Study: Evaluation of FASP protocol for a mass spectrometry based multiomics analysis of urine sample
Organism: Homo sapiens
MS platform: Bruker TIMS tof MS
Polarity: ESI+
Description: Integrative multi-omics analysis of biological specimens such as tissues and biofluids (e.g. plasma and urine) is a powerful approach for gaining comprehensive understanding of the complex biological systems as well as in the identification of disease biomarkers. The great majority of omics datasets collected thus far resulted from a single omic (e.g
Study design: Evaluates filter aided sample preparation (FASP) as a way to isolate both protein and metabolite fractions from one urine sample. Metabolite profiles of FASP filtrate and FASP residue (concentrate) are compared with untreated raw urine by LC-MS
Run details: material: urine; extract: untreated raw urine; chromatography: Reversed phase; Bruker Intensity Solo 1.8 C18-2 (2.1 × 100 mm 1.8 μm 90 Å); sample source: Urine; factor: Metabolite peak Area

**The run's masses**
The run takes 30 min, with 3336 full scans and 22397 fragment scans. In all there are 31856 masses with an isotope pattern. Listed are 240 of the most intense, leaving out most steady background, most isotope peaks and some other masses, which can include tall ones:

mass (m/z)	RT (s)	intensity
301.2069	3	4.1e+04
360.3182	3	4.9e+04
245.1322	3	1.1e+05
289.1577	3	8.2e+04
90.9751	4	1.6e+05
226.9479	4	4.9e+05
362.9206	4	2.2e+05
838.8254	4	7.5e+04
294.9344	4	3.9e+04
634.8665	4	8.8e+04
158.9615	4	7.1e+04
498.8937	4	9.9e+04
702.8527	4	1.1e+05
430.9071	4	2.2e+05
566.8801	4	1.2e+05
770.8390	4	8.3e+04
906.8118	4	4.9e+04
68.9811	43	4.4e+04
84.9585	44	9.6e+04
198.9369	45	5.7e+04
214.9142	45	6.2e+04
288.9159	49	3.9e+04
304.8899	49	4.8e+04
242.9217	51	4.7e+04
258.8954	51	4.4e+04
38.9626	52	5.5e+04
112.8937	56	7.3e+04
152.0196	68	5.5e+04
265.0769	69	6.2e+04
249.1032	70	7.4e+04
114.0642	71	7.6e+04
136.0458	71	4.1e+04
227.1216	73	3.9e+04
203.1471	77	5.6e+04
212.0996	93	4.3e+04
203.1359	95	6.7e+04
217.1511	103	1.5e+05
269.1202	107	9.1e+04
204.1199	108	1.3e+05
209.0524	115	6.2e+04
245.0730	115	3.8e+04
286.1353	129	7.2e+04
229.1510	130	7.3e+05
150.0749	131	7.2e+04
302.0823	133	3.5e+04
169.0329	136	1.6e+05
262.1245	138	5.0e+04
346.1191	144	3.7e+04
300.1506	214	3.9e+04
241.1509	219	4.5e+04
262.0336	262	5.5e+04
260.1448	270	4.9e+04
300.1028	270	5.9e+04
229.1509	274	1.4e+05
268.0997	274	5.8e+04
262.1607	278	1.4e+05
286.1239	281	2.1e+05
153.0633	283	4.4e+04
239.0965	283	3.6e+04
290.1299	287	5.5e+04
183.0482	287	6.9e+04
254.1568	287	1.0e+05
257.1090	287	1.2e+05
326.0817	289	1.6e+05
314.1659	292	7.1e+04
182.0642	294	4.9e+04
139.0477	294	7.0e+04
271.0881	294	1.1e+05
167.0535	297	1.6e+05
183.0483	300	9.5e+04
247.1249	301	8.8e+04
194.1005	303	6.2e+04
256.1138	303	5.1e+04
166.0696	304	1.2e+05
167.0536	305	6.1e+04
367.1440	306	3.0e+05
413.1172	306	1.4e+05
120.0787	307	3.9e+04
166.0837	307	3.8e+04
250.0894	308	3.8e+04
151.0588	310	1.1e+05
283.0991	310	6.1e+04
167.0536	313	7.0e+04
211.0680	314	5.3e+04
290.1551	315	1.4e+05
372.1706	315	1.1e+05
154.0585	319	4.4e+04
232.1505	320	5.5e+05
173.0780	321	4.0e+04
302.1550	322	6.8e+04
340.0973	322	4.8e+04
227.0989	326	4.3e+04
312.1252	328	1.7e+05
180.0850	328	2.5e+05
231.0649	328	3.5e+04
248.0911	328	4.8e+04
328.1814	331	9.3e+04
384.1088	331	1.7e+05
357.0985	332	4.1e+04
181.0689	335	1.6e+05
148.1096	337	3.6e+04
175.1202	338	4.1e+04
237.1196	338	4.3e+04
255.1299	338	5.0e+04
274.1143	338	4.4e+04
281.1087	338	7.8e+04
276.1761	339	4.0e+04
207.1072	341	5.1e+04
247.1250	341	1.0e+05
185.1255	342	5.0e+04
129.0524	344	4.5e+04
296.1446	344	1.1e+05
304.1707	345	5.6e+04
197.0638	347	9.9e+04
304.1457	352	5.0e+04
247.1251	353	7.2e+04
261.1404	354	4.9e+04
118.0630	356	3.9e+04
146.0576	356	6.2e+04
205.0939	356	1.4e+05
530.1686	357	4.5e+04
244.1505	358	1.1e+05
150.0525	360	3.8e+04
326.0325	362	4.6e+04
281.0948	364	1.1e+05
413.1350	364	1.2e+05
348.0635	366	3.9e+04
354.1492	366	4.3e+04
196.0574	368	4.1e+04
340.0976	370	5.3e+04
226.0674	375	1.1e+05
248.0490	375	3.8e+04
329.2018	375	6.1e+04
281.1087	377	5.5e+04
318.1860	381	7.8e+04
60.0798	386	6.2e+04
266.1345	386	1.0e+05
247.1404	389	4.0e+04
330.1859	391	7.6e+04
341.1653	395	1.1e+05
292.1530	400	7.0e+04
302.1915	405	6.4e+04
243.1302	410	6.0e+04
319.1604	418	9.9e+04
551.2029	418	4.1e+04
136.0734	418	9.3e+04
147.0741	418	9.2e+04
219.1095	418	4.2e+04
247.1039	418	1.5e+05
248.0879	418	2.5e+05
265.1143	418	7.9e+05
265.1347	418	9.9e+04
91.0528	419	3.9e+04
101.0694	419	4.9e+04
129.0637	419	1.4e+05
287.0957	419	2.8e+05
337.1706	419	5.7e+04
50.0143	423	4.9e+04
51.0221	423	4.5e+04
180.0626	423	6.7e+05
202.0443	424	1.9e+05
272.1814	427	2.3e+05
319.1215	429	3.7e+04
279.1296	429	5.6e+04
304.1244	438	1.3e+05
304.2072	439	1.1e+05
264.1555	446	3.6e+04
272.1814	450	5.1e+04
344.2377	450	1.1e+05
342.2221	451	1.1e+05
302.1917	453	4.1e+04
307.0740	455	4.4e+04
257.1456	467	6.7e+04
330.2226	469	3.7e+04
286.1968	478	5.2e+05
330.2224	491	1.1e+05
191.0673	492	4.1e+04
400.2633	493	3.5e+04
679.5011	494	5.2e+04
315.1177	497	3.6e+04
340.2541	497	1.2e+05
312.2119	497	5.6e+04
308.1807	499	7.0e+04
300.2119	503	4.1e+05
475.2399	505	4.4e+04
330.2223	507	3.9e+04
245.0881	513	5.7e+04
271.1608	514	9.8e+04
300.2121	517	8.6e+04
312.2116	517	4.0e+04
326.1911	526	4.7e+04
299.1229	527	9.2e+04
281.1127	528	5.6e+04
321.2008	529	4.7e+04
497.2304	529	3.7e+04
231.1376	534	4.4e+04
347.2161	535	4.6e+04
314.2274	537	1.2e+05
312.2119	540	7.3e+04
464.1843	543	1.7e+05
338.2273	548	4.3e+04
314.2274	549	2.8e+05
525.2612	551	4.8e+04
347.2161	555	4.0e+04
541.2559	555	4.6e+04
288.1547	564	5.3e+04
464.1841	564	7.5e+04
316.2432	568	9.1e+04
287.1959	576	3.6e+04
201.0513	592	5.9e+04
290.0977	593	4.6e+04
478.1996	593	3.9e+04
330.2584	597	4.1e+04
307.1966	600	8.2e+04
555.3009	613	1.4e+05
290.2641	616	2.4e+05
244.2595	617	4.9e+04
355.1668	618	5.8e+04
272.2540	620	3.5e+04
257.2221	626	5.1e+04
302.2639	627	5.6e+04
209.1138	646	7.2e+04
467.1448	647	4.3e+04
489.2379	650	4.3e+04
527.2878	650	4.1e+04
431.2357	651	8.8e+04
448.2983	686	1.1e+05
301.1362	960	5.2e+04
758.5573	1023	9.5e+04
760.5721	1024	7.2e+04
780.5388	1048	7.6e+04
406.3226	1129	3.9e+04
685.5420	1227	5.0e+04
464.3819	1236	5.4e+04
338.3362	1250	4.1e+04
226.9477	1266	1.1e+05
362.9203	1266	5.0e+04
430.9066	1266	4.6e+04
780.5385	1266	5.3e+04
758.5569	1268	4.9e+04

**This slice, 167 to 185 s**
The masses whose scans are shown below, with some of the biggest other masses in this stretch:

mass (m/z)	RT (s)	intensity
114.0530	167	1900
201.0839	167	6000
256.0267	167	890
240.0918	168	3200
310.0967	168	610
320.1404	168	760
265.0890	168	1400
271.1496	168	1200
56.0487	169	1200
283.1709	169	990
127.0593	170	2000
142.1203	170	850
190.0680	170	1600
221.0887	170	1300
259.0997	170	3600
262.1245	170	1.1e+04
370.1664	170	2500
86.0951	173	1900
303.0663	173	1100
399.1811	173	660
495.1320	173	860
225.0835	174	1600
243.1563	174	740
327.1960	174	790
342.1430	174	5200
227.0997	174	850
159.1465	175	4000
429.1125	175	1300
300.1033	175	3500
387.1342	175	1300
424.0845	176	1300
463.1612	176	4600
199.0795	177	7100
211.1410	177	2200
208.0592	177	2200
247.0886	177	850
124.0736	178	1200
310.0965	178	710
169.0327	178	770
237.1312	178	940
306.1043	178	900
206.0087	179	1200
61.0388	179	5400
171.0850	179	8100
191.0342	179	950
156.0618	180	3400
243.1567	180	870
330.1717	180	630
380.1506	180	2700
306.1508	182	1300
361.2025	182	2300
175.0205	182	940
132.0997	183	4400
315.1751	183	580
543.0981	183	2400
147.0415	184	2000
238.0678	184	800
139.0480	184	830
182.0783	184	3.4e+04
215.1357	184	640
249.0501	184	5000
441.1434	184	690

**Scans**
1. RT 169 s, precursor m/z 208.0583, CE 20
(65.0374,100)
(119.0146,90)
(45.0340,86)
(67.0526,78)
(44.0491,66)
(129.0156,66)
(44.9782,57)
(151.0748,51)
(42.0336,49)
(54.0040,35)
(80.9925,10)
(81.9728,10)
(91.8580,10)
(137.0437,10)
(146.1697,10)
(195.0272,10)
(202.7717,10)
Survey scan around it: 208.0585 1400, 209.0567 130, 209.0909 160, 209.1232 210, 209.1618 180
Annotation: Low-mass fragments fit 45.0340 C2H5O+, 44.0491 C2H6N+, 42.0336 C2H4N+.

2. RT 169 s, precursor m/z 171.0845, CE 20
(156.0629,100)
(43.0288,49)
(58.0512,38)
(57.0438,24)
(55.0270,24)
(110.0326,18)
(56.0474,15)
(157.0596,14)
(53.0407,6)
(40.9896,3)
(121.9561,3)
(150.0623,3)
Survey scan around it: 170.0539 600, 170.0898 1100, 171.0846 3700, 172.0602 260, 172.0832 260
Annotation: Composition C6H11N4O2+; not identified further. This scan alone may not settle the call. (p = 0.95).
Assigned peaks:
- 55.0270 C2H3N2+ (loss of C4H8N2O2)
- 56.0474 C3H6N+ (loss of C3H5N3O2)
- 57.0438 C2H5N2+ (loss of C4H6N2O2)
- 110.0326 C4H4N3O+ (loss of C2H7NO)

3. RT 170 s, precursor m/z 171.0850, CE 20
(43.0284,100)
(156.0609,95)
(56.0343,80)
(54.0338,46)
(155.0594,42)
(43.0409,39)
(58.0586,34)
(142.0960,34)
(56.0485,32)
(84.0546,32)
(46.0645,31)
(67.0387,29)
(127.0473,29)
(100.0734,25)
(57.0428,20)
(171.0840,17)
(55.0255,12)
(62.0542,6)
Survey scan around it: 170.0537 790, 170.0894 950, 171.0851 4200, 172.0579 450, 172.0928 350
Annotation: Composition C6H11N4O2+; not identified further. This scan alone may not settle the call.

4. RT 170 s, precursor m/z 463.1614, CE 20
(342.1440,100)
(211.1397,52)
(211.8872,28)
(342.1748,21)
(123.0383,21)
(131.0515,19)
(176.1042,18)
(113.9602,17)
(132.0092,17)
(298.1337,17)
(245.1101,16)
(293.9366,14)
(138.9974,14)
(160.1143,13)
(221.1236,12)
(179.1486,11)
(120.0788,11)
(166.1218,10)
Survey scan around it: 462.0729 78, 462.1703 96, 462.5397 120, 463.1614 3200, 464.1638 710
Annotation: Candidate ion formulas, none certain: C21H27N4O6S+ 0.15.

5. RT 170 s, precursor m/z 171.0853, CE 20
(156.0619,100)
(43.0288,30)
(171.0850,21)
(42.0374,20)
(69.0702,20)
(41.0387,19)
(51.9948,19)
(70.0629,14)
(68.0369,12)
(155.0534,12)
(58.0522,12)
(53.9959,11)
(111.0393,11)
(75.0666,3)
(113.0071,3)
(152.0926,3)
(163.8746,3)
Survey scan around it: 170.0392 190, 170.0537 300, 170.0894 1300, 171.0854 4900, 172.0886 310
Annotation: Composition C6H11N4O2+; not identified further. (p = 0.97). Class: Diazines. This scan alone may not settle the call.
Assigned peaks:
- 41.0387 C3H5+ (loss of C3H6N4O2)
- 53.9959 C2NO+ (loss of C4H11N3O)
- 70.0629 C4H8N+ (loss of C2H3N3O2)
- 171.0850 C6H11N4O2+ (precursor)

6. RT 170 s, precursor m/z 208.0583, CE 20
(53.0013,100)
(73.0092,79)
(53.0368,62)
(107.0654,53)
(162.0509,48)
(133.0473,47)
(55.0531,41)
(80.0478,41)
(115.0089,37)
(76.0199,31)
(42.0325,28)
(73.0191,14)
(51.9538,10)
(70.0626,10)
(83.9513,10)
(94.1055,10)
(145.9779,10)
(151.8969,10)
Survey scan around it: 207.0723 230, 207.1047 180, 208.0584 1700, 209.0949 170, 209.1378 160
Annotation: Low-mass fragments fit 55.0531 C4H7+, 42.0325 C2H4N+.

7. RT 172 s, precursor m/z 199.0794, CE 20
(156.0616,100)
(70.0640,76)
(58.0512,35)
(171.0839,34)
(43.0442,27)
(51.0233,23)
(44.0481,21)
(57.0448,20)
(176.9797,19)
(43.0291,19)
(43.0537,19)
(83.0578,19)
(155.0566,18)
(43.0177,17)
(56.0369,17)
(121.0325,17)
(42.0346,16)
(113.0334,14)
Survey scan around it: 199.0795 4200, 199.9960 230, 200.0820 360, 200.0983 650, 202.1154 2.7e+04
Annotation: Ion C7H11N4O3+, likely [M+H]+ of C7H10N4O3; structure open. This scan alone may not settle the call. (p = 0.87).
Assigned peaks:
- 42.0346 C2H4N+ (loss of C5H7N3O3)
- 43.0177 C2H3O+ (loss of C5H8N4O2)
- 43.0537 C3H7+ (loss of C4H4N4O3)
- 44.0481 C2H6N+ (loss of C5H5N3O3)
- 51.0233 C4H3+ (loss of C3H8N4O3)
- 57.0448 C2H5N2+ (loss of C5H6N2O3)
- 70.0640 C4H8N+ (loss of C3H3N3O3)
- 113.0334 C4H5N2O2+ (loss of C3H6N2O)
- 155.0566 C5H7N4O2+ (loss of C2H4O)

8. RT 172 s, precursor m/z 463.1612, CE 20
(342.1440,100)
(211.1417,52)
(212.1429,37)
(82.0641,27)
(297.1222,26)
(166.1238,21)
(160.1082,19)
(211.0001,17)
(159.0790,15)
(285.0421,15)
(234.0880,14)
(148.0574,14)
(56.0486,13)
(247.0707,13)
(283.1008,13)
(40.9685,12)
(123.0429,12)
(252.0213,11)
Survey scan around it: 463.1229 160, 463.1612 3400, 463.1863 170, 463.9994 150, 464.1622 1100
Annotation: Mass differences fit C6H12O6 to 283.1008. Low-mass fragments fit 56.0486 C3H6N+. Candidate ion formulas, none certain: C21H27N4O6S+ 0.17.

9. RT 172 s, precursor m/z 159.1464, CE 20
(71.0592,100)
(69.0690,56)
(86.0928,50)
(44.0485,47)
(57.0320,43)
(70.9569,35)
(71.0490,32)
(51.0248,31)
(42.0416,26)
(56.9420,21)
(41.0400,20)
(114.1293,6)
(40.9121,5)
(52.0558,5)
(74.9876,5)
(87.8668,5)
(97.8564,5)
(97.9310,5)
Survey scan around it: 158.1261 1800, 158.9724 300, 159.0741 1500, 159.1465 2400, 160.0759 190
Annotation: Ion C8H19N2O+, likely [M+H]+ of C8H18N2O; structure open. This scan alone may not settle the call. (p = 0.86).
Assigned peaks:
- 41.0400 C3H5+ (loss of C5H14N2O)
- 44.0485 C2H6N+ (loss of C6H13NO)
- 57.0320 C3H5O+ (loss of C5H14N2)
- 69.0690 C5H9+ (loss of C3H10N2O)
- 71.0490 C4H7O+ (loss of C4H12N2)
- 71.0592 C3H7N2+ (loss of C5H12O)

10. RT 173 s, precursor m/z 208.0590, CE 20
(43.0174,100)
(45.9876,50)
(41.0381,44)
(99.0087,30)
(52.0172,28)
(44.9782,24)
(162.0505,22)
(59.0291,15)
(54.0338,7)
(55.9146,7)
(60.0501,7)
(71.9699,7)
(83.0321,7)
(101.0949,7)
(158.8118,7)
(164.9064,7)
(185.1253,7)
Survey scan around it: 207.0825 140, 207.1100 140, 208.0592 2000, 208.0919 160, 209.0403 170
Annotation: Low-mass fragments fit 99.0087 C4H3O3+, 54.0338 C3H4N+, 52.0172 C3H2N+, 43.0174 C2H3O+, 41.0381 C3H5+.

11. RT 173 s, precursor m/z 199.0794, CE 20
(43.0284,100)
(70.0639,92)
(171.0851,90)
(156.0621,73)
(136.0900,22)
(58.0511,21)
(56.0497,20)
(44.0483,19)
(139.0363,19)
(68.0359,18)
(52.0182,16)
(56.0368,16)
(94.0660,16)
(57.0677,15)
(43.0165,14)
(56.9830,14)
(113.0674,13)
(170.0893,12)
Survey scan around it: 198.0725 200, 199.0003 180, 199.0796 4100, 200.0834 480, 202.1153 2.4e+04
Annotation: Tentative composition C7H11N4O3+. (p = 0.68).
Assigned peaks:
- 43.0165 C2H3O+ (loss of C5H8N4O2)
- 44.0483 C2H6N+ (loss of C5H5N3O3)
- 52.0182 C3H2N+ (loss of C4H9N3O3)
- 56.0497 C3H6N+ (loss of C4H5N3O3)
- 57.0677 C4H9+ (loss of C3H2N4O3)
- 70.0639 C4H8N+ (loss of C3H3N3O3)
- 94.0660 C6H8N+ (loss of CH3N3O3)
- 171.0851 C6H11N4O2+ (loss of CO)
Chance of each structure for C7H10N4O3 [M+H]+:
- 6-Amino-5-(N-methylformylamino)-1-methyluracil, CN(C=O)c1c(N)n(C)c(=O)[nH]c1=O: 7%
- 6-Amino-5-formamido-1,3-dimethyluracil, Cn1c(N)c(NC=O)c(=O)n(C)c1=O: 3%
- CN(C=O)c1c(N)[nH]c(=O)n(C)c1=O: 3%
- something else: 87%

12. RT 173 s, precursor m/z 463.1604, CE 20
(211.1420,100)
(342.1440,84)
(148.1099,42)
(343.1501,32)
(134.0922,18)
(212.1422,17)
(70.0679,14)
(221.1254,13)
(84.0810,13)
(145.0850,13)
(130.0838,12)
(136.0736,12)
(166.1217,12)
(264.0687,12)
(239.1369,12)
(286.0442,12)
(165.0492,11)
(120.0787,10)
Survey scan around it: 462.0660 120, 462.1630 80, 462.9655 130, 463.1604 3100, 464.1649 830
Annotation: Low-mass fragments fit 84.0810 C5H10N+. Candidate ion formulas, none certain: C21H27N4O6S+ 0.16.

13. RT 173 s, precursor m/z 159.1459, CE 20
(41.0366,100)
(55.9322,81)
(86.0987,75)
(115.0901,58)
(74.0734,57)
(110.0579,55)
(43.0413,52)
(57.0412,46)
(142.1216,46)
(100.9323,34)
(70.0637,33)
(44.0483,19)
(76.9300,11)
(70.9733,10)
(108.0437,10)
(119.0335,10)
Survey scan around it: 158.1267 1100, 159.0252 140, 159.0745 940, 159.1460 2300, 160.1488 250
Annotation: Low-mass fragments fit 70.0637 C4H8N+, 41.0366 C3H5+.

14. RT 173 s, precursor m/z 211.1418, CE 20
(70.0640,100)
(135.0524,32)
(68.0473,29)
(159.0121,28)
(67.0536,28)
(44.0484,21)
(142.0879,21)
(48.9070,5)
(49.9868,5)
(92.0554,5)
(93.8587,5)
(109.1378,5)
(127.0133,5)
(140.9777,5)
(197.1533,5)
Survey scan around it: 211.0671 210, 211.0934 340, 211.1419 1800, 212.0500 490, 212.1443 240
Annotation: Composition C11H19N2O2+; not identified further. This scan alone may not settle the call. (p = 0.98).
Assigned peaks:
- 44.0484 C2H6N+ (loss of C9H13NO2)
- 67.0536 C5H7+ (loss of C6H12N2O2)
- 68.0473 C4H6N+ (loss of C7H13NO2)
- 70.0640 C4H8N+ (loss of C7H11NO2)
Chance of each structure for C11H18N2O2 [M+H]+:
- Cyclo(proline-leucine), CC(C)CC1NC(=O)C2CCCN2C1=O: 25%
- something else: 75%

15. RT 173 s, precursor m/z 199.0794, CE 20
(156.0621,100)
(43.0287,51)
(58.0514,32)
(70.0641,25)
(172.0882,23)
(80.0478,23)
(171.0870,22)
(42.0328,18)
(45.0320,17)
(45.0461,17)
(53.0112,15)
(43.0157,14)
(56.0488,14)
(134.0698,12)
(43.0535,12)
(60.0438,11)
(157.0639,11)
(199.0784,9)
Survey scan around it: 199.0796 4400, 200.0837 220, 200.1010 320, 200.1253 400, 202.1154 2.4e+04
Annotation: Ion C7H11N4O3+, likely [M+H]+ of C7H10N4O3; structure open. This scan alone may not settle the call. (p = 0.87).
Assigned peaks:
- 42.0328 C2H4N+ (loss of C5H7N3O3)
- 43.0535 C3H7+ (loss of C4H4N4O3)
- 53.0112 C2HN2+ (loss of C5H10N2O3)
- 56.0488 C3H6N+ (loss of C4H5N3O3)
- 60.0438 C2H6NO+ (loss of C5H5N3O2)
- 70.0641 C4H8N+ (loss of C3H3N3O3)
- 80.0478 C5H6N+ (loss of C2H5N3O3)
- 171.0870 C6H11N4O2+ (loss of CO)

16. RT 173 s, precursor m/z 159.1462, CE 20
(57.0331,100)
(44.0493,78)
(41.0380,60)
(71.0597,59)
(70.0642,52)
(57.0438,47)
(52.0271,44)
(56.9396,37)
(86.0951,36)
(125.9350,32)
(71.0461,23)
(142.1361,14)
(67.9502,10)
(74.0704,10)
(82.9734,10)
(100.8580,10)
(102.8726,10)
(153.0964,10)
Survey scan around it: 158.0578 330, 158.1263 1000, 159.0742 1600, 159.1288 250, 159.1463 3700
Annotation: Ion C8H19N2O+, likely [M+H]+ of C8H18N2O; structure open. This scan alone may not settle the call. (p = 0.86).
Assigned peaks:
- 41.0380 C3H5+ (loss of C5H14N2O)
- 44.0493 C2H6N+ (loss of C6H13NO)
- 57.0331 C3H5O+ (loss of C5H14N2)
- 57.0438 C2H5N2+ (loss of C6H14O)
- 70.0642 C4H8N+ (loss of C4H11NO)
- 71.0597 C3H7N2+ (loss of C5H12O)
- 86.0951 C5H12N+ (loss of C3H7NO)

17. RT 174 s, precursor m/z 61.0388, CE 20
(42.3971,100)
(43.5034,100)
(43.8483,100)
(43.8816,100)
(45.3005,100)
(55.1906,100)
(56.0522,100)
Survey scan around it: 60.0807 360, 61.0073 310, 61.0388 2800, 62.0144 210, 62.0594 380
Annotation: Tentative composition CH5N2O+. This scan alone may not settle the call. Some main peaks are unassigned, so the spectrum may be mixed.

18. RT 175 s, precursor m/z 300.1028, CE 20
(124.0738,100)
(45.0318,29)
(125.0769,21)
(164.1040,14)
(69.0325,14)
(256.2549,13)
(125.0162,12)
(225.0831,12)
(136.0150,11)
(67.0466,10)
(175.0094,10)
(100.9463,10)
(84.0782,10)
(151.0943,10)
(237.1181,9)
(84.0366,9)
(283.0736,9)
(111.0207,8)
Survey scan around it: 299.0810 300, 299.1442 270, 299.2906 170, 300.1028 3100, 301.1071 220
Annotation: Tentative composition C13H18NO7+. This scan alone may not settle the call. (p = 0.71).
Assigned peaks:
- 45.0318 C2H5O+
- 69.0325 C4H5O+
- 124.0738 C7H10NO+ (loss of C6H8O6)

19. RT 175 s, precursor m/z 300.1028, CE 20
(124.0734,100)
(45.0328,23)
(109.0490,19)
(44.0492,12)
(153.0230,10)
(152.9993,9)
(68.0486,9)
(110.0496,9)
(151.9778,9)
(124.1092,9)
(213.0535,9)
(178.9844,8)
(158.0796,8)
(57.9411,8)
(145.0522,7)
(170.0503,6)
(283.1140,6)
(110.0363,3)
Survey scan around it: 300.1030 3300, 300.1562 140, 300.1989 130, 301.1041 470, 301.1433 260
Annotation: Tentative composition C13H18NO7+. This scan alone may not settle the call. (p = 0.70).
Assigned peaks:
- 44.0492 C2H6N+
- 45.0328 C2H5O+
- 68.0486 C4H6N+
- 109.0490 C3H9O4+ (loss of C10H9NO3)
- 124.0734 C7H10NO+ (loss of C6H8O6)
- 158.0796 C7H12NO3+ (loss of C6H6O4)

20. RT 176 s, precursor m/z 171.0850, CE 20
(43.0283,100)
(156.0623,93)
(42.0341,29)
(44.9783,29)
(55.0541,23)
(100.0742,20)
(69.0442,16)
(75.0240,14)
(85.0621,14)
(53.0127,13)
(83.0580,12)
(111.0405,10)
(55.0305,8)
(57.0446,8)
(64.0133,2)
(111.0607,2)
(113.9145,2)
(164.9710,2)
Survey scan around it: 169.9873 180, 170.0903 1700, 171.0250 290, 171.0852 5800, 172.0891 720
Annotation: Appears at about the same time as scan 11, whose fragments include this mass, so it may be a piece formed before the scan. Going by this scan only: Composition C6H11N4O2+; not identified further. (p = 0.99). Class: Diazines.
Assigned peaks:
- 42.0341 C2H4N+ (loss of C4H7N3O2)
- 53.0127 C2HN2+ (loss of C4H10N2O2)
- 55.0305 C2H3N2+ (loss of C4H8N2O2)
- 55.0541 C4H7+ (loss of C2H4N4O2)
- 57.0446 C2H5N2+ (loss of C4H6N2O2)
- 69.0442 C3H5N2+ (loss of C3H6N2O2)
- 100.0742 C5H10NO+ (loss of CHN3O)

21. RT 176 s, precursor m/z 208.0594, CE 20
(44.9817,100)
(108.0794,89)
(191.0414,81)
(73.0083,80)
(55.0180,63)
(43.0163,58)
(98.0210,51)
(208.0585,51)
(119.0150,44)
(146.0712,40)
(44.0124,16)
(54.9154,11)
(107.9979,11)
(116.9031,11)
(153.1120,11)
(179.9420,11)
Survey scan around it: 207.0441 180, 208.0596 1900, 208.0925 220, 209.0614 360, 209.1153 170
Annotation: Low-mass fragments fit 55.0180 C3H3O+, 43.0163 C2H3O+.

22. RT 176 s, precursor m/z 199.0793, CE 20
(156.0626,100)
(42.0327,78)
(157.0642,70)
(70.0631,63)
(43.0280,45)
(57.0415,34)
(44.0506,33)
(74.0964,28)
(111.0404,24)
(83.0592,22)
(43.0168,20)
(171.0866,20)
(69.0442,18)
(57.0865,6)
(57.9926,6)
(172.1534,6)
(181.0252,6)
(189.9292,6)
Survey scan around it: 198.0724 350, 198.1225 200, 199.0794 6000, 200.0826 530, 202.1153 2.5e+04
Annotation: Ion C7H11N4O3+, likely [M+H]+ of C7H10N4O3; structure open. This scan alone may not settle the call. (p = 0.76).
Assigned peaks:
- 42.0327 C2H4N+ (loss of C5H7N3O3)
- 43.0168 C2H3O+ (loss of C5H8N4O2)
- 44.0506 C2H6N+ (loss of C5H5N3O3)
- 57.9926 CNO2+ (loss of C6H11N3O)
- 69.0442 C3H5N2+ (loss of C4H6N2O3)
- 70.0631 C4H8N+ (loss of C3H3N3O3)
- 83.0592 C4H7N2+ (loss of C3H4N2O3)
- 171.0866 C6H11N4O2+ (loss of CO)

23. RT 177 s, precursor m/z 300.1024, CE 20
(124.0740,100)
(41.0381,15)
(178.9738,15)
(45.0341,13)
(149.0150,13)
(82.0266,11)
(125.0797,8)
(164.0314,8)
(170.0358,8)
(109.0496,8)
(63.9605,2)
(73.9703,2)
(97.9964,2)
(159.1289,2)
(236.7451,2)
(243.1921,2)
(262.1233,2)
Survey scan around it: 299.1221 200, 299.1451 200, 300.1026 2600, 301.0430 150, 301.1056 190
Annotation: Tentative composition C13H18NO7+. This scan alone may not settle the call. (p = 0.72).
Assigned peaks:
- 41.0381 C3H5+
- 45.0341 C2H5O+
- 82.0266 C4H4NO+
- 109.0496 C3H9O4+ (loss of C10H9NO3)
- 124.0740 C7H10NO+ (loss of C6H8O6)

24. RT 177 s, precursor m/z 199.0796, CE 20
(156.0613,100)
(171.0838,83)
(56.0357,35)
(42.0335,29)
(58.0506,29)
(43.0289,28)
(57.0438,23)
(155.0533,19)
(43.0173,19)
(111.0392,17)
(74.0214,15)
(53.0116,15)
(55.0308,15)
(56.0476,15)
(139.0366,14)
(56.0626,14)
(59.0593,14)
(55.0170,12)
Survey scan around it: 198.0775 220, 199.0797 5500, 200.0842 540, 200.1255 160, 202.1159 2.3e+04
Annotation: Ion C7H11N4O3+, likely [M+H]+ of C7H10N4O3; structure open. This scan alone may not settle the call. (p = 0.87).
Assigned peaks:
- 42.0335 C2H4N+ (loss of C5H7N3O3)
- 43.0173 C2H3O+ (loss of C5H8N4O2)
- 53.0116 C2HN2+ (loss of C5H10N2O3)
- 55.0170 C3H3O+ (loss of C4H8N4O2)
- 56.0476 C3H6N+ (loss of C4H5N3O3)
- 57.0438 C2H5N2+ (loss of C5H6N2O3)
- 59.0593 C2H7N2+ (loss of C5H4N2O3)

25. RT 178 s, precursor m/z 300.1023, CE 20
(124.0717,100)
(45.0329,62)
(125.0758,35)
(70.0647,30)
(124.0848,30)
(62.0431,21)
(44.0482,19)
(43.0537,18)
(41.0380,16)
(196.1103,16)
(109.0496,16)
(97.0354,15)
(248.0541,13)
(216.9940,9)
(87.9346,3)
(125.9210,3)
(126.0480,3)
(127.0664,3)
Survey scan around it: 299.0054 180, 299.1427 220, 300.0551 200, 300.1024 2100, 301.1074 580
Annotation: Tentative composition C13H18NO7+. This scan alone may not settle the call. Some main peaks are unassigned, so the spectrum may be mixed.

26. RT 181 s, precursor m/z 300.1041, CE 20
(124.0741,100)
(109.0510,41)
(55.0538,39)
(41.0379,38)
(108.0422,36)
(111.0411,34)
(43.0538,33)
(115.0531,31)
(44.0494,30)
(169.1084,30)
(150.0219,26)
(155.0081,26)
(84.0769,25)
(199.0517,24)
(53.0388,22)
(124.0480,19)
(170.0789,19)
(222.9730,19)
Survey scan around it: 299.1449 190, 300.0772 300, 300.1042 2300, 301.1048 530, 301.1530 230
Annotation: Tentative composition C13H18NO7+. This scan alone may not settle the call. (p = 0.74).
Assigned peaks:
- 41.0379 C3H5+
- 43.0538 C3H7+
- 44.0494 C2H6N+
- 53.0388 C4H5+
- 55.0538 C4H7+
- 108.0422 C6H6NO+ (loss of C7H12O6)
- 115.0531 C9H7+ (loss of C4H11NO7)
- 124.0741 C7H10NO+ (loss of C6H8O6)
- 170.0789 C8H12NO3+ (loss of C5H6O4)

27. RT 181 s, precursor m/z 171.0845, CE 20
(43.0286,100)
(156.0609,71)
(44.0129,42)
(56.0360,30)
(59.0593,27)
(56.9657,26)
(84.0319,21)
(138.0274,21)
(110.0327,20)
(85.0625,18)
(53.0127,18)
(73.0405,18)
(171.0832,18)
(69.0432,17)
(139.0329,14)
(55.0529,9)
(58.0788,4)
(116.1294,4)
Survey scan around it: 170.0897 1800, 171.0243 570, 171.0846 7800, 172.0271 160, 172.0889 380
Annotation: Appears at about the same time as scan 11, whose fragments include this mass, so it may be a piece formed before the scan. Going by this scan only: Composition C6H11N4O2+; not identified further. This scan alone may not settle the call. (p = 0.97).
Assigned peaks:
- 44.0129 CH2NO+ (loss of C5H9N3O)
- 53.0127 C2HN2+ (loss of C4H10N2O2)
- 55.0529 C4H7+ (loss of C2H4N4O2)
- 59.0593 C2H7N2+ (loss of C4H4N2O2)
- 69.0432 C3H5N2+ (loss of C3H6N2O2)
- 73.0405 C2H5N2O+ (loss of C4H6N2O)
- 110.0327 C4H4N3O+ (loss of C2H7NO)

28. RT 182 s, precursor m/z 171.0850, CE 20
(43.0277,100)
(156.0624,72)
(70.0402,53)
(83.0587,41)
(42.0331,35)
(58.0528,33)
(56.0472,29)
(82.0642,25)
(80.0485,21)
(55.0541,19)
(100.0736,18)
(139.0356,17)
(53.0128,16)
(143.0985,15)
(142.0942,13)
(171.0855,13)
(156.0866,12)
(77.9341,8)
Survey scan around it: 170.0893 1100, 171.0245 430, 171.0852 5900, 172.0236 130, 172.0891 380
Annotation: Appears at about the same time as scan 11, whose fragments include this mass, so it may be a piece formed before the scan. From this scan alone: Composition C6H11N4O2+; not identified further. (p = 0.97). Class: Diazines. This scan alone may not settle the call.
Assigned peaks:
- 42.0331 C2H4N+ (loss of C4H7N3O2)
- 53.0128 C2HN2+ (loss of C4H10N2O2)
- 55.0541 C4H7+ (loss of C2H4N4O2)
- 80.0485 C5H6N+ (loss of CH5N3O2)
- 82.0642 C5H8N+ (loss of CH3N3O2)
- 83.0587 C4H7N2+ (loss of C2H4N2O2)
- 171.0855 C6H11N4O2+ (precursor)

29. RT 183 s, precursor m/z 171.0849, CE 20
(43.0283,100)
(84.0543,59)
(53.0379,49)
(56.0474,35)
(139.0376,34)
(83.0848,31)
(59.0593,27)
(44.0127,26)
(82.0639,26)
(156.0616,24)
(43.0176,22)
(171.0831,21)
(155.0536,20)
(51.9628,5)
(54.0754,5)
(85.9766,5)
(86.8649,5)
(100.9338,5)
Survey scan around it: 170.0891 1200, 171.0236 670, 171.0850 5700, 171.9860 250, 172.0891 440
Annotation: Appears at about the same time as scan 11, which has this ion among its fragments, so it may be a piece formed before the scan. From this scan alone: Composition C6H11N4O2+; not identified further. This scan alone may not settle the call. (p = 0.96).
Assigned peaks:
- 43.0176 C2H3O+ (loss of C4H8N4O)
- 44.0127 CH2NO+ (loss of C5H9N3O)
- 53.0379 C4H5+ (loss of C2H6N4O2)
- 56.0474 C3H6N+ (loss of C3H5N3O2)
- 59.0593 C2H7N2+ (loss of C4H4N2O2)
- 82.0639 C5H8N+ (loss of CH3N3O2)
- 84.0543 C3H6N3+ (loss of C3H5NO2)
- 155.0536 C5H7N4O2+ (loss of CH4)

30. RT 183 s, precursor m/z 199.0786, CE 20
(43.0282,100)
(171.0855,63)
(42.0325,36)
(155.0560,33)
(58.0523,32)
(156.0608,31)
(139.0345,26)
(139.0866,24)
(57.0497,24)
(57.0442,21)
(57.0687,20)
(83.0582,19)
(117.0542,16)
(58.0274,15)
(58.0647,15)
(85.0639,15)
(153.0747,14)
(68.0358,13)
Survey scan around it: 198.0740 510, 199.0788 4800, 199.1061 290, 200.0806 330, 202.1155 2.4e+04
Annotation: Mass differences fit CO to 171.0855, CH2O2 to 153.0747. Low-mass fragments fit 58.0274 C2H4NO+, 57.0687 C4H9+, 57.0442 C2H5N2+, 42.0325 C2H4N+.

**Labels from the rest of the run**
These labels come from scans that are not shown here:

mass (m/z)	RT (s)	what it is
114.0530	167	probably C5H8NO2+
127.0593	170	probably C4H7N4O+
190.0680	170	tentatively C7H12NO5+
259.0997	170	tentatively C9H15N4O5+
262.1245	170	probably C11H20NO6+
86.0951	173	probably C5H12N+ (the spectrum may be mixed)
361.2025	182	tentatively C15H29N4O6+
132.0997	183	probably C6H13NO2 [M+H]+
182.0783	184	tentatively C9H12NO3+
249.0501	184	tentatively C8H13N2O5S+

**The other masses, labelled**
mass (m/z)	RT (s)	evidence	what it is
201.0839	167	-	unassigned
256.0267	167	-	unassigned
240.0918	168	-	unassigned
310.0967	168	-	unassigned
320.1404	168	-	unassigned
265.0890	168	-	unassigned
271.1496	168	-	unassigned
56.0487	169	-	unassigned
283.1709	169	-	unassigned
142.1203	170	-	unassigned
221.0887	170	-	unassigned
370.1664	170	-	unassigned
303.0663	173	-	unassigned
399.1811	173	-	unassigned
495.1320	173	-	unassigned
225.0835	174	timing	probably an in-source fragment of the molecule that gives 300.1033 (tentatively C13H18NO7+)
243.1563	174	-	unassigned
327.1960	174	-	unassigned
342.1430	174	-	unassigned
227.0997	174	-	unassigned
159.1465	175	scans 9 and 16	probably C8H18N2O [M+H]+
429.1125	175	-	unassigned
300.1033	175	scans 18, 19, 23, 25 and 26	tentatively C13H18NO7+
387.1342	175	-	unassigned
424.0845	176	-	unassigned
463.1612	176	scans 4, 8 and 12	unassigned
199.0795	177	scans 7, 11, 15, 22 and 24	probably C7H10N4O3 [M+H]+
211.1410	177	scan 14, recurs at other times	probably C11H19N2O2+ (perhaps background, or a peak's tail)
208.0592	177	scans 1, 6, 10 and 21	unassigned
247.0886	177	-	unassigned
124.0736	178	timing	probably an in-source fragment of the molecule that gives 300.1033 (tentatively C13H18NO7+)
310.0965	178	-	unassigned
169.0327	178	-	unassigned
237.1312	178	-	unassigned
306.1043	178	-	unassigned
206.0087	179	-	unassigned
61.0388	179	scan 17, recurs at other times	tentatively CH5N2O+ (the spectrum may be mixed) (perhaps background, or a peak's tail)
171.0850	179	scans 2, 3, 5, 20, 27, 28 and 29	probably C6H11N4O2+
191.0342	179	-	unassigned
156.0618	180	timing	probably an in-source fragment of the molecule that gives 199.0795 (C7H10N4O3)
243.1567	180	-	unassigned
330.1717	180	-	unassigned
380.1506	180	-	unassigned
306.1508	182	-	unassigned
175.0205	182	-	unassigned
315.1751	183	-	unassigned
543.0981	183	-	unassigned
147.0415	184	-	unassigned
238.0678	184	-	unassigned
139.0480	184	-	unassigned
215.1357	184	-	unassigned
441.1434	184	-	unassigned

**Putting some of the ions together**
- At 177 s, 2 masses probably come from one molecule, C7H10N4O3: 199.0795 [M+H]+ and 156.0618 fragment.